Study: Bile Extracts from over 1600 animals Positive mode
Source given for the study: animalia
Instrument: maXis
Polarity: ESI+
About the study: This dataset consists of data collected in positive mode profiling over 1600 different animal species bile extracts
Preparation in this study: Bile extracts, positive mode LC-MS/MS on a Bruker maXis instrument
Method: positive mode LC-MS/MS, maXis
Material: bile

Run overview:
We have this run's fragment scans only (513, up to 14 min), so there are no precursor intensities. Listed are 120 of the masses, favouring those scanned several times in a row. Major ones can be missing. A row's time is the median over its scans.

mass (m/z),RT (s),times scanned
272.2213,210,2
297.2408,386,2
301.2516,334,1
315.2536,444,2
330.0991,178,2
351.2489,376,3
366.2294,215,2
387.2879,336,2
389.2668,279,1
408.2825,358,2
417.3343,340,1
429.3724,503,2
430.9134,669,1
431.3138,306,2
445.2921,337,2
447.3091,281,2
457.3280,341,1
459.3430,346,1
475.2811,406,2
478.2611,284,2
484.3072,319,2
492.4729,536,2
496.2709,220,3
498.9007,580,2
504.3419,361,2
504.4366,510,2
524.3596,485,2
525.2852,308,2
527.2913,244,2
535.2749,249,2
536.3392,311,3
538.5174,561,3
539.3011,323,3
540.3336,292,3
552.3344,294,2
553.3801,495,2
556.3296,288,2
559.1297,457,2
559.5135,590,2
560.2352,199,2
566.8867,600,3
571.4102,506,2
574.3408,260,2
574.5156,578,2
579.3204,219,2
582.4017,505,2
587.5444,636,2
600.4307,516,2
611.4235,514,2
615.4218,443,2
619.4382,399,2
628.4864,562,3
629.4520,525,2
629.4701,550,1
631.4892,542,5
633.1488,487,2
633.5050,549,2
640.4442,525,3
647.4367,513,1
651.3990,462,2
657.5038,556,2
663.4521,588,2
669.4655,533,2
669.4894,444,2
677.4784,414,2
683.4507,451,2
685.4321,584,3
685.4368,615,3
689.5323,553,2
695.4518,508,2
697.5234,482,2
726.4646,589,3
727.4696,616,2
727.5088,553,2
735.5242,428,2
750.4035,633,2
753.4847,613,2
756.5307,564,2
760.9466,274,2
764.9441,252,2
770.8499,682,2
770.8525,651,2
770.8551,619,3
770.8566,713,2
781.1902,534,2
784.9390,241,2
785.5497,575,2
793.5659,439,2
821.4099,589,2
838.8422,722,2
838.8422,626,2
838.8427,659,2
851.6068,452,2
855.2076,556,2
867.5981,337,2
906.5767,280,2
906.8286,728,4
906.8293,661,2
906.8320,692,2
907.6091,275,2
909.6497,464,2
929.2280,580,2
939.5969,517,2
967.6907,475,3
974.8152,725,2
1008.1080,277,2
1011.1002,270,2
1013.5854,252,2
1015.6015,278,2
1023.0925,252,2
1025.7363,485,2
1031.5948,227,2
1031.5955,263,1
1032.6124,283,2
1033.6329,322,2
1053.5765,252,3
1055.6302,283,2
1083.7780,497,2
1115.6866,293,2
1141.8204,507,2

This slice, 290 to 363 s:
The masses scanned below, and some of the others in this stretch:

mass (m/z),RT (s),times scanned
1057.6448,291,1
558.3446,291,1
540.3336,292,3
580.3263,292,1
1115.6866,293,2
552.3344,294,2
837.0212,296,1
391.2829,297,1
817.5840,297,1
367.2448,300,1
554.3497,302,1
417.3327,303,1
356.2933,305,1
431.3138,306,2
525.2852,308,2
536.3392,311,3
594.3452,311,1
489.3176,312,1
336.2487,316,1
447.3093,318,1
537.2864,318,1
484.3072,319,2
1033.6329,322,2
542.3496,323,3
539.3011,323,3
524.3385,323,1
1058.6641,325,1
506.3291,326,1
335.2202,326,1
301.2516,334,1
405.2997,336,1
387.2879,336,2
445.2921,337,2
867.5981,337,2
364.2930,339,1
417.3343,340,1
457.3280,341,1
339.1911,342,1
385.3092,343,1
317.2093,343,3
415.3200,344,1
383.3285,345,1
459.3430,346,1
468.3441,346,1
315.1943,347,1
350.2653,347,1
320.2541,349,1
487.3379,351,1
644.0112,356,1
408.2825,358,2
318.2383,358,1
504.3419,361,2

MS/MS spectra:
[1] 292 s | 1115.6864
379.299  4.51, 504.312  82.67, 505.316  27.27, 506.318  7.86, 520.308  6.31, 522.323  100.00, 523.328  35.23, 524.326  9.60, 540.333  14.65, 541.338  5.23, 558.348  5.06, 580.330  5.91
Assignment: The ion is C58H103N2O14S2+. Much of the strong signal is not assigned to this ion.

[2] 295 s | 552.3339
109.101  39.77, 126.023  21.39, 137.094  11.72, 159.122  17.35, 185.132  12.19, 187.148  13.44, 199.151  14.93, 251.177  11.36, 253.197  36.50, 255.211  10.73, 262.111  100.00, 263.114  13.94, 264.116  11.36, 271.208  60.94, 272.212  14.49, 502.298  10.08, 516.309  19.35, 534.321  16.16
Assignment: The ion is C30H50NO6S+. Estimated probability 0.99. Class: Steroids and steroid derivatives.
Peak formulas, by exact mass:
109.101 = C8H13+
126.023 = C2H8NO3S+
185.132 = C14H17+
187.148 = C14H19+
199.151 = C12H23S+
253.197 = C16H29S+
255.211 = C19H27+
262.111 = C11H20NO4S+
271.208 = C16H31OS+
502.298 = C29H44NO4S+

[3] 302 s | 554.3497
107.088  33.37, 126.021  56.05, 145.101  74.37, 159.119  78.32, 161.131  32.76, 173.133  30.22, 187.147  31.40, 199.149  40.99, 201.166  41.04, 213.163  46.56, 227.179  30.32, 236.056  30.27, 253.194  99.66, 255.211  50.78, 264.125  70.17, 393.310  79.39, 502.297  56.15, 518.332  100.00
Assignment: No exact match. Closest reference: a known compound, CC(CCC(O)C(C)C(=O)NCCS(=O)(=O)O)C1CCC2C3C(O)CC4CC(O)CCC4(C)C3CC(O)C12C ([M+H-2H2O]+ 538.3197), shifted by +16.0313 (+CH4). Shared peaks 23, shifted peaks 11. Ion formula C30H52NO6S+. Treat the relationship as a lead only.
Peak formulas, by exact mass:
145.101 = C11H13+
173.133 = C13H17+
187.147 = C14H19+
199.149 = C15H19+
201.166 = C12H25S+
213.163 = C16H21+
227.179 = C17H23+
236.056 = C11H10NO5+
253.194 = C19H25+
255.211 = C19H27+
502.297 = C29H44NO4S+
518.332 = C30H48NO4S+ loss of 2 H2O

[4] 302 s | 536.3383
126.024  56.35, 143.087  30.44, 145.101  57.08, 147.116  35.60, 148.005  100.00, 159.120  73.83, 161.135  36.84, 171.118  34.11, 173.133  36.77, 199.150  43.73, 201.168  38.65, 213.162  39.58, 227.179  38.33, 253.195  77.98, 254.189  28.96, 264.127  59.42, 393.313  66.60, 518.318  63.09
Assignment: Ion formula probably C30H50NO5S+. Estimated probability 0.80.
Peak formulas, by exact mass:
145.101 = C11H13+
147.116 = C11H15+
148.005 = C4H6NO3S+
159.120 = C9H19S+
161.135 = C9H21S+
171.118 = C13H15+
173.133 = C13H17+
199.150 = C15H19+
201.168 = C12H25S+
227.179 = C17H23+
253.195 = C19H25+
254.189 = C18H24N+
264.127 = C11H22NO4S+
393.313 = C28H41O+

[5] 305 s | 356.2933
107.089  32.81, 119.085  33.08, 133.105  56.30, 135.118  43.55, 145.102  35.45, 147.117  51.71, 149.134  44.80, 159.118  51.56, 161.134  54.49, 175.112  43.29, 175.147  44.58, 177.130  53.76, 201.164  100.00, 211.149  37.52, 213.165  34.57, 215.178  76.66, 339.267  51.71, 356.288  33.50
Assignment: Ion C24H38NO+, likely [M+H-2H2O]+ of C24H41NO3; structure open.

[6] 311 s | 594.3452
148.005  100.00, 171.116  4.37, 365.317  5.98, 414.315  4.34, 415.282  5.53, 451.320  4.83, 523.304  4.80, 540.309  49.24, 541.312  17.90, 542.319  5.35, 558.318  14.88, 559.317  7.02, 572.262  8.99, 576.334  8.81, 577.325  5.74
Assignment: Ion C30H53NNaO7S+, likely [M+Na]+ of C30H53NO7S; structure open. Estimated probability 0.90. Class: Steroids and steroid derivatives.
Peak formulas, by exact mass:
148.005 = C4H6NO3S+
415.282 = C24H40NaO4+
523.304 = C27H48NaO6S+ loss of C3H5NO
542.319 = C28H48NO7S+ loss of C2H5Na
576.334 = C30H51NNaO6S+ loss of H2O
Ranked candidates for C30H53NO7S [M+Na]+:
CC(CCC(C)C1CCC2C3C(O)CC4CC(O)CCC4(C)C3CC(O)C12C)C(C)C(=O)NCCS(=O)(=O)O (in silico) (11%)
CCC1C2CC(O)CCC2(C)C2CC(O)C3(C)C(C(C)CC(C)C(=O)NCCS(=O)(=O)O)CCC3C2C1(C)O (5%)
CC(C)C(CCC(C)C1CCC2C3C(O)CC4CC(O)CCC4(C)C3CC(O)C12C)C(=O)NCCS(=O)(=O)O (in silico) (3%)
something else (81%)

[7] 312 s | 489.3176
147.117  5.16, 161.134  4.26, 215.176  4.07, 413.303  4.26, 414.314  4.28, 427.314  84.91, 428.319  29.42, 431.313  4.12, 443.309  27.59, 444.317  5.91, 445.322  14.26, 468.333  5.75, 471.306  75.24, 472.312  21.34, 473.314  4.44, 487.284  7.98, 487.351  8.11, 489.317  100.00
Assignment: The ion is C27H46NaO6+. A better scan would help confirm this.

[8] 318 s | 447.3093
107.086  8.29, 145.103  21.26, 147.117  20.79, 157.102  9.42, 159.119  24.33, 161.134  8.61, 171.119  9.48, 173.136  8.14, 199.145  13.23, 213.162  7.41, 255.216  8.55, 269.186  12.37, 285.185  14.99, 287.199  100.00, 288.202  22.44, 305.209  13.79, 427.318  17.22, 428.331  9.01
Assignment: Ion formula probably C27H43O5+. A better scan would help confirm this. Estimated probability 0.76.
Peak formulas, by exact mass:
107.086 = C8H11+
147.117 = C11H15+
157.102 = C12H13+
213.162 = C16H21+
285.185 = C19H25O2+
287.199 = C19H27O2+

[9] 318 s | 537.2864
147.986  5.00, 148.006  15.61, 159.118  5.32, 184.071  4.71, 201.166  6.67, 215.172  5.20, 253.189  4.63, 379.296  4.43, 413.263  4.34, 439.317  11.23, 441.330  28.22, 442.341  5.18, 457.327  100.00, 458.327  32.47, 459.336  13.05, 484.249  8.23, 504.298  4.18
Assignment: Ion formula probably C27H46NaO7S+. Estimated probability 0.80. Class: Steroids and steroid derivatives.
Peak formulas, by exact mass:
159.118 = C12H15+
201.166 = C12H25S+
379.296 = C25H40NaO+
439.317 = C27H44NaO3+ loss of H2O4S
457.327 = C27H46NaO4+ loss of SO3

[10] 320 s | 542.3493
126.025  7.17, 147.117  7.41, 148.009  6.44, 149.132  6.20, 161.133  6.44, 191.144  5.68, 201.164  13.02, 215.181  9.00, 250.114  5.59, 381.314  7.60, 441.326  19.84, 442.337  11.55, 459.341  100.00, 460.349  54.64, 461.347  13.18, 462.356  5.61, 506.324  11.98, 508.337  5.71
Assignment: Tentatively 3alpha,7alpha-dihydroxy-5beta-cholestan-26-oyl taurine, CC(CCCC(C)C1CCC2C3C(O)CC4CC(O)CCC4(C)C3CCC12C)C(=O)NCCS(=O)(=O)O (C29H51NO6S, [M+H]+). Estimated probability 0.53. Class: Steroids and steroid derivatives.
Peak formulas, by exact mass:
147.117 = C11H15+
149.132 = C11H17+
161.133 = C12H17+
191.144 = C13H19O+
201.164 = C15H21+
215.181 = C16H23+
381.314 = C27H41O+
442.337 = C25H48NO3S+
460.349 = C25H50NO4S+ loss of C4H2O2
Ranked candidates for C29H51NO6S [M+H]+:
3alpha,7alpha-dihydroxy-5beta-cholestan-26-oyl taurine, CC(CCCC(C)C1CCC2C3C(O)CC4CC(O)CCC4(C)C3CCC12C)C(=O)NCCS(=O)(=O)O (53%)
something else (47%)

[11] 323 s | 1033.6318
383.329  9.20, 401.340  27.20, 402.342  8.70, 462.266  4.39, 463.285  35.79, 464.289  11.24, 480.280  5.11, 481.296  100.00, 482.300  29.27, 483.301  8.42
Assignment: Ion formula probably C54H97O14S2+. Estimated probability 0.83.
Peak formulas, by exact mass:
383.329 = C27H43O+
401.340 = C27H45O2+

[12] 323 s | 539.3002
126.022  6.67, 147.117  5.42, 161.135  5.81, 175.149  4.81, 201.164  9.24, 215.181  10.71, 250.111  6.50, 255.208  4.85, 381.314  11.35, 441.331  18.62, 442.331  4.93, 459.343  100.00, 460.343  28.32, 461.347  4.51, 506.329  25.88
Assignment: Ion formula probably C27H48NaO7S+. A better scan would help confirm this. Estimated probability 0.87.
Peak formulas, by exact mass:
147.117 = C11H15+
161.135 = C9H21S+
175.149 = C13H19+
201.164 = C15H21+
215.181 = C16H23+
381.314 = C25H42NaO+
441.331 = C27H46NaO3+ loss of H2O4S
459.343 = C27H48NaO4+ loss of SO3

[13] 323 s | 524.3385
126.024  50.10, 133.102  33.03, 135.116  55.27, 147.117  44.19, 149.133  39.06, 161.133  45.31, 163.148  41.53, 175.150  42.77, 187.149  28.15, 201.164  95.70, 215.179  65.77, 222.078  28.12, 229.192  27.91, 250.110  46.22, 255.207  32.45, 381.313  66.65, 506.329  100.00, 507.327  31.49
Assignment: [M+H-H2O]+ of C29H51NO6S; a weak lead is 3alpha,7alpha-dihydroxy-5beta-cholestan-26-oyl taurine, CC(CCCC(C)C1CCC2C3C(O)CC4CC(O)CCC4(C)C3CCC12C)C(=O)NCCS(=O)(=O)O or something close to it. Estimated probability 0.51. Class: Steroids and steroid derivatives.
Peak formulas, by exact mass:
133.102 = C10H13+
135.116 = C10H15+
147.117 = C11H15+
149.133 = C11H17+
161.133 = C12H17+
163.148 = C12H19+
175.150 = C13H19+
187.149 = C14H19+
201.164 = C15H21+
215.179 = C16H23+
222.078 = C8H16NO4S+
250.110 = C10H20NO4S+
381.313 = C27H41O+
506.329 = C29H48NO4S+ loss of H2O
Ranked candidates for C29H51NO6S [M+H-H2O]+:
3alpha,7alpha-dihydroxy-5beta-cholestan-26-oyl taurine, CC(CCCC(C)C1CCC2C3C(O)CC4CC(O)CCC4(C)C3CCC12C)C(=O)NCCS(=O)(=O)O (41%)
something else (59%)

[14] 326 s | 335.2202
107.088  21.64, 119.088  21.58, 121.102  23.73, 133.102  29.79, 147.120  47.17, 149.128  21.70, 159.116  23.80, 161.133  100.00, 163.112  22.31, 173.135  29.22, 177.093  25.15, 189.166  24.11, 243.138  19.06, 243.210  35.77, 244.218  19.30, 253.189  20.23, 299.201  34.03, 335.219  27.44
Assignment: The ion is C20H31O4+.

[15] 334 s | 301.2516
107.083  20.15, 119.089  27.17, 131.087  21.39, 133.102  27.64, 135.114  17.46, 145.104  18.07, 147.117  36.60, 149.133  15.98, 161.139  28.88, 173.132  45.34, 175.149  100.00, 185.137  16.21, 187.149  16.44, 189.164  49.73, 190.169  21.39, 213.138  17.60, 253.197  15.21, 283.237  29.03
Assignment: The ion is C21H33O+.

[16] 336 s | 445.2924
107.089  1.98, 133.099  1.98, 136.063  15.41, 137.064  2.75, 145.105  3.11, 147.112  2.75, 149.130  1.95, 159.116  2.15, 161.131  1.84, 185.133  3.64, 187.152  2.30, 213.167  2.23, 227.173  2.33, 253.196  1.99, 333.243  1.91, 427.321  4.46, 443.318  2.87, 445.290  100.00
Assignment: Ion formula probably C25H42NaO5+. Another ion of the same compound would help confirm this.

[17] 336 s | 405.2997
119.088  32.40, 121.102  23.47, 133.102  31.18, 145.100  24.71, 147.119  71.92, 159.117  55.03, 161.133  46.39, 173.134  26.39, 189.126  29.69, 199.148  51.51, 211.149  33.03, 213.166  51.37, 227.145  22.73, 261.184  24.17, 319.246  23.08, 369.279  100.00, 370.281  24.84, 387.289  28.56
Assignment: The ion is C25H41O4+. Estimated probability 1.00.
Peak formulas, by exact mass:
121.102 = C9H13+
133.102 = C10H13+
145.100 = C11H13+
159.117 = C12H15+
161.133 = C12H17+
189.126 = C13H17O+
199.148 = C15H19+
211.149 = C16H19+
261.184 = C17H25O2+
369.279 = C25H37O2+ loss of 2 H2O
387.289 = C25H39O3+ loss of H2O

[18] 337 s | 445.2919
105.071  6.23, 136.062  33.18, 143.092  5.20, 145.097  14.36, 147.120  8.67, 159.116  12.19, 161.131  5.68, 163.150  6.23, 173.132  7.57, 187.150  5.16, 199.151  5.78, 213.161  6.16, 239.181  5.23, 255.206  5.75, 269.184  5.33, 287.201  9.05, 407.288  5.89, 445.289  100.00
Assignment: Small ions: 145.097 C6H13N2O2+, 105.071 C8H9+.

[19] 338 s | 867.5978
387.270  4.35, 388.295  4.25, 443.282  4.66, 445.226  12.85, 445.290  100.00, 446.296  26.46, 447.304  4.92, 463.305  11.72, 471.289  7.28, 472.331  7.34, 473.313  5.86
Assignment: Ion formula probably C50H84NaO10+. Estimated probability 0.55.
Peak formulas, by exact mass:
443.282 = C27H39O5+
445.226 = C25H33O7+
473.313 = C25H45O8+

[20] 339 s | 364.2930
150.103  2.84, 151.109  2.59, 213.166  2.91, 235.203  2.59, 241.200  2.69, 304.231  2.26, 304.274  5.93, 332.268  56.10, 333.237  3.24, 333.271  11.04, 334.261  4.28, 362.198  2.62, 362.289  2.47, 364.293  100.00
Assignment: Mass differences fit CH4O to 332.268, C2H4O2 to 304.274.

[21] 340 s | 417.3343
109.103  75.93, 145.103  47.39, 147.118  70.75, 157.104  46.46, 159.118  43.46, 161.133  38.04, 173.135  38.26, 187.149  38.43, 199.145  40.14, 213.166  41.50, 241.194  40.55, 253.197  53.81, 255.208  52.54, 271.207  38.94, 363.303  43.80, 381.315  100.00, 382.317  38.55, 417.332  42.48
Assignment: The ion is C27H45O3+. A better scan would help confirm this. Much of the strong signal is not assigned to this ion.

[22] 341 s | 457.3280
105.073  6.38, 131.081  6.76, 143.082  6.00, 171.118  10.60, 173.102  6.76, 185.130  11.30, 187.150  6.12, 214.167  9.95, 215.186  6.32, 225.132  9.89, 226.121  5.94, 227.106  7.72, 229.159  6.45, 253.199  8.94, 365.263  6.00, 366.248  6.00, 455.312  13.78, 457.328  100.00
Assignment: Ion formula probably C29H45O4+. A better scan would help confirm this.

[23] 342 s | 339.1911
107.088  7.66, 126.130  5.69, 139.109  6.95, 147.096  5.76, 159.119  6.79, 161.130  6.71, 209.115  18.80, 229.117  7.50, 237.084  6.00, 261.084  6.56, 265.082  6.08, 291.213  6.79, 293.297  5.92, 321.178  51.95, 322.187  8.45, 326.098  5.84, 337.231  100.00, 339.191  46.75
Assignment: Ion formula probably C20H28NaO3+. A better scan would help confirm this.

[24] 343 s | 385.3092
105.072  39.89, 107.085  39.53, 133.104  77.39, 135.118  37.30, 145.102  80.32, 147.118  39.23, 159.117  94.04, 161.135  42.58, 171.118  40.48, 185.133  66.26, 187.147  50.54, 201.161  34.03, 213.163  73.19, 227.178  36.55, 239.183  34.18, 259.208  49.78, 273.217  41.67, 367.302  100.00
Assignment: The ion is C26H41O2+. A better scan would help confirm this. Estimated probability 0.92.
Peak formulas, by exact mass:
107.085 = C8H11+
135.118 = C10H15+
145.102 = C11H13+
147.118 = C11H15+
159.117 = C12H15+
171.118 = C13H15+
185.133 = C14H17+
187.147 = C14H19+
213.163 = C16H21+
227.178 = C17H23+
259.208 = C18H27O+
367.302 = C26H39O+ loss of H2O

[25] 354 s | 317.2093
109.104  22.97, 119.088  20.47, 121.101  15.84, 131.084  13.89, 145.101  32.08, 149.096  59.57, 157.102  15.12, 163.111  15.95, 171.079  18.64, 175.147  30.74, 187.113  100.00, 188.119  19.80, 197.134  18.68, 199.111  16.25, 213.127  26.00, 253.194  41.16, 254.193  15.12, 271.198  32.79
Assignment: Ion C20H29O3+, likely [M+H]+ of C20H28O3; structure open. Estimated probability 0.82.
Peak formulas, by exact mass:
121.101 = C9H13+
145.101 = C11H13+
149.096 = C10H13O+
157.102 = C12H13+
163.111 = C11H15O+
187.113 = C13H15O+
197.134 = C15H17+
199.111 = C14H15O+
213.127 = C15H17O+
253.194 = C19H25+ loss of CH2O2 + H2O
Ranked candidates for C20H28O3 [M+H]+:
CC(C)c1ccc2c(c1)C(O)CC1C(C)(C(=O)O)CCCC21C (31%)
CC(C)(O)c1ccc2c(c1)CCC1C(C)(C(=O)O)CCCC21C (26%)
CC(C)C1=CCC2C(=CCC3C(C)(C(=O)O)CCCC23C)C1=O (5%)
12-Hydroxydehydroabietic Acid, CC(C)c1cc2c(cc1O)C1(C)CCCC(C)(C(=O)O)C1CC2 (3%)
4beta-Carboxy-19-nortotarol, CC(C)c1c(O)ccc2c1CCC1C(C)(C(=O)O)CCCC21C (3%)
something else (32%)

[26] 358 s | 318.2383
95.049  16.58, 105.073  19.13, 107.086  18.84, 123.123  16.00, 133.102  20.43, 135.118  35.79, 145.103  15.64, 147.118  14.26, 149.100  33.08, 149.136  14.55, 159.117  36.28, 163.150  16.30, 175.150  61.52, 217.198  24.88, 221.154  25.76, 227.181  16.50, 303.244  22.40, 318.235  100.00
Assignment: Small ions: 107.086 C8H11+.

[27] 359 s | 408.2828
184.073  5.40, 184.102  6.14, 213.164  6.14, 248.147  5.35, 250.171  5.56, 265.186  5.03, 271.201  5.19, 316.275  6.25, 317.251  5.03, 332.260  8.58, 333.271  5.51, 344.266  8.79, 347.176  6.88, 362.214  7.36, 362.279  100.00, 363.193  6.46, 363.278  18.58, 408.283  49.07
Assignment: Candidate ion formulas, none certain: C22H38N3O4+, score 0.15. Mass differences fit CH2O2 to 362.279.

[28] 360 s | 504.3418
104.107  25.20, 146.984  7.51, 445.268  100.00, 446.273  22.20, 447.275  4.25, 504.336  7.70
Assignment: A weak lead: LPC O-16:0, C24H52NO6P, [M+Na]+. Estimated probability 0.61.
Peak formulas, by exact mass:
104.107 = C5H14NO+
146.984 = C4H4O4P+
445.268 = C21H43NaO6P+ loss of C3H9N

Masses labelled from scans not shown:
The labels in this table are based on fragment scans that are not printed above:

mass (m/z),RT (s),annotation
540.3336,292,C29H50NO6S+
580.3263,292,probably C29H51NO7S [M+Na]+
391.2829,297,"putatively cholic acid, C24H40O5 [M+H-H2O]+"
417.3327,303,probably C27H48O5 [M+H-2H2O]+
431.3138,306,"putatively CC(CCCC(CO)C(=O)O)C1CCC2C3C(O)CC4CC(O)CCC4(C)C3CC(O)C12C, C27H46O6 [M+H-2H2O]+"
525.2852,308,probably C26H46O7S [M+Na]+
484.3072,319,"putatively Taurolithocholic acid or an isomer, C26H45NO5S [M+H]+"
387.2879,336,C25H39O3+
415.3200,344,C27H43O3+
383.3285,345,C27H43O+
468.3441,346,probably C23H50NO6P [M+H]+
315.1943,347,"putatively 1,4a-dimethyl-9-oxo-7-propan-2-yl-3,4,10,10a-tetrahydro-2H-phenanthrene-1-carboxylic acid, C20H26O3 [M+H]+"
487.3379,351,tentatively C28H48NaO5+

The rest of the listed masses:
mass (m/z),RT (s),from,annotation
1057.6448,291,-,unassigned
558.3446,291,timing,probably [M+H]+ of the molecule that gives 580.3263 (C29H51NO7S)
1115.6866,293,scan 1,probably C58H103N2O14S2+ (the spectrum may be mixed)
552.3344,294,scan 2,C30H50NO6S+
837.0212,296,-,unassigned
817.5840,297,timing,probably [2M+H]+ of the molecule that gives 391.2829 (putatively cholic acid)
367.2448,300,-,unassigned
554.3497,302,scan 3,C30H52NO6S+
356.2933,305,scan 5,probably C24H41NO3 [M+H-2H2O]+
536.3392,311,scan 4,tentatively C30H50NO5S+
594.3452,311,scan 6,probably C30H53NO7S [M+Na]+
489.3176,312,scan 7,probably C27H46NaO6+
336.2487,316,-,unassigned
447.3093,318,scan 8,tentatively C27H43O5+
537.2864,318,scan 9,tentatively C27H46NaO7S+
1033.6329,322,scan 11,tentatively C54H97O14S2+
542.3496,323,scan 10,"tentatively 3alpha,7alpha-dihydroxy-5beta-cholestan-26-oyl taurine, C29H51NO6S [M+H]+"
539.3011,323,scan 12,tentatively C27H48NaO7S+
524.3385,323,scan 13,"tentatively 3alpha,7alpha-dihydroxy-5beta-cholestan-26-oyl taurine or an isomer, C29H51NO6S [M+H-H2O]+"
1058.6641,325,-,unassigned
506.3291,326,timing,probably [M+H-2H2O]+ of the molecule that gives 524.3385 (C29H51NO6S)
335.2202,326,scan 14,probably C20H31O4+
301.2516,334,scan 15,probably C21H33O+
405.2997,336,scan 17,C25H41O4+
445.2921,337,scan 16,tentatively C25H42NaO5+
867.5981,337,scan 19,tentatively C50H84NaO10+
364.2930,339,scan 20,unassigned
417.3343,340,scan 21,probably C27H45O3+ (the spectrum may be mixed)
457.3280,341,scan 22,tentatively C29H45O4+
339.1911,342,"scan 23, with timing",probably [M+Na]+ of the molecule that gives 317.2093 (C20H28O3)
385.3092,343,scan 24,probably C26H41O2+
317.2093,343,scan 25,probably C20H28O3 [M+H]+
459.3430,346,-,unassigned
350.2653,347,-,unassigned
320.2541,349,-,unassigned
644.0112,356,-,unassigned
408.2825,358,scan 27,unassigned
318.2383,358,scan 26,unassigned
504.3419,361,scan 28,"tentatively LPC O-16:0, C24H52NO6P [M+Na]+"

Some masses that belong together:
- At 292 s, 2 masses probably come from one molecule, C29H51NO7S: 580.3263 [M+Na]+ and 558.3446 [M+H]+.
- At 297 s, 2 masses probably come from one molecule, putatively cholic acid (C24H40O5): 391.2829 [M+H-H2O]+ and 817.5840 [2M+H]+.
- At 323 s, 2 masses probably come from one molecule, tentatively 3alpha,7alpha-dihydroxy-5beta-cholestan-26-oyl taurine or an isomer (C29H51NO6S): 524.3385 [M+H-H2O]+ and 506.3291 [M+H-2H2O]+.
- At 343 s, 2 masses probably come from one molecule, C20H28O3: 317.2093 [M+H]+ and 339.1911 [M+Na]+.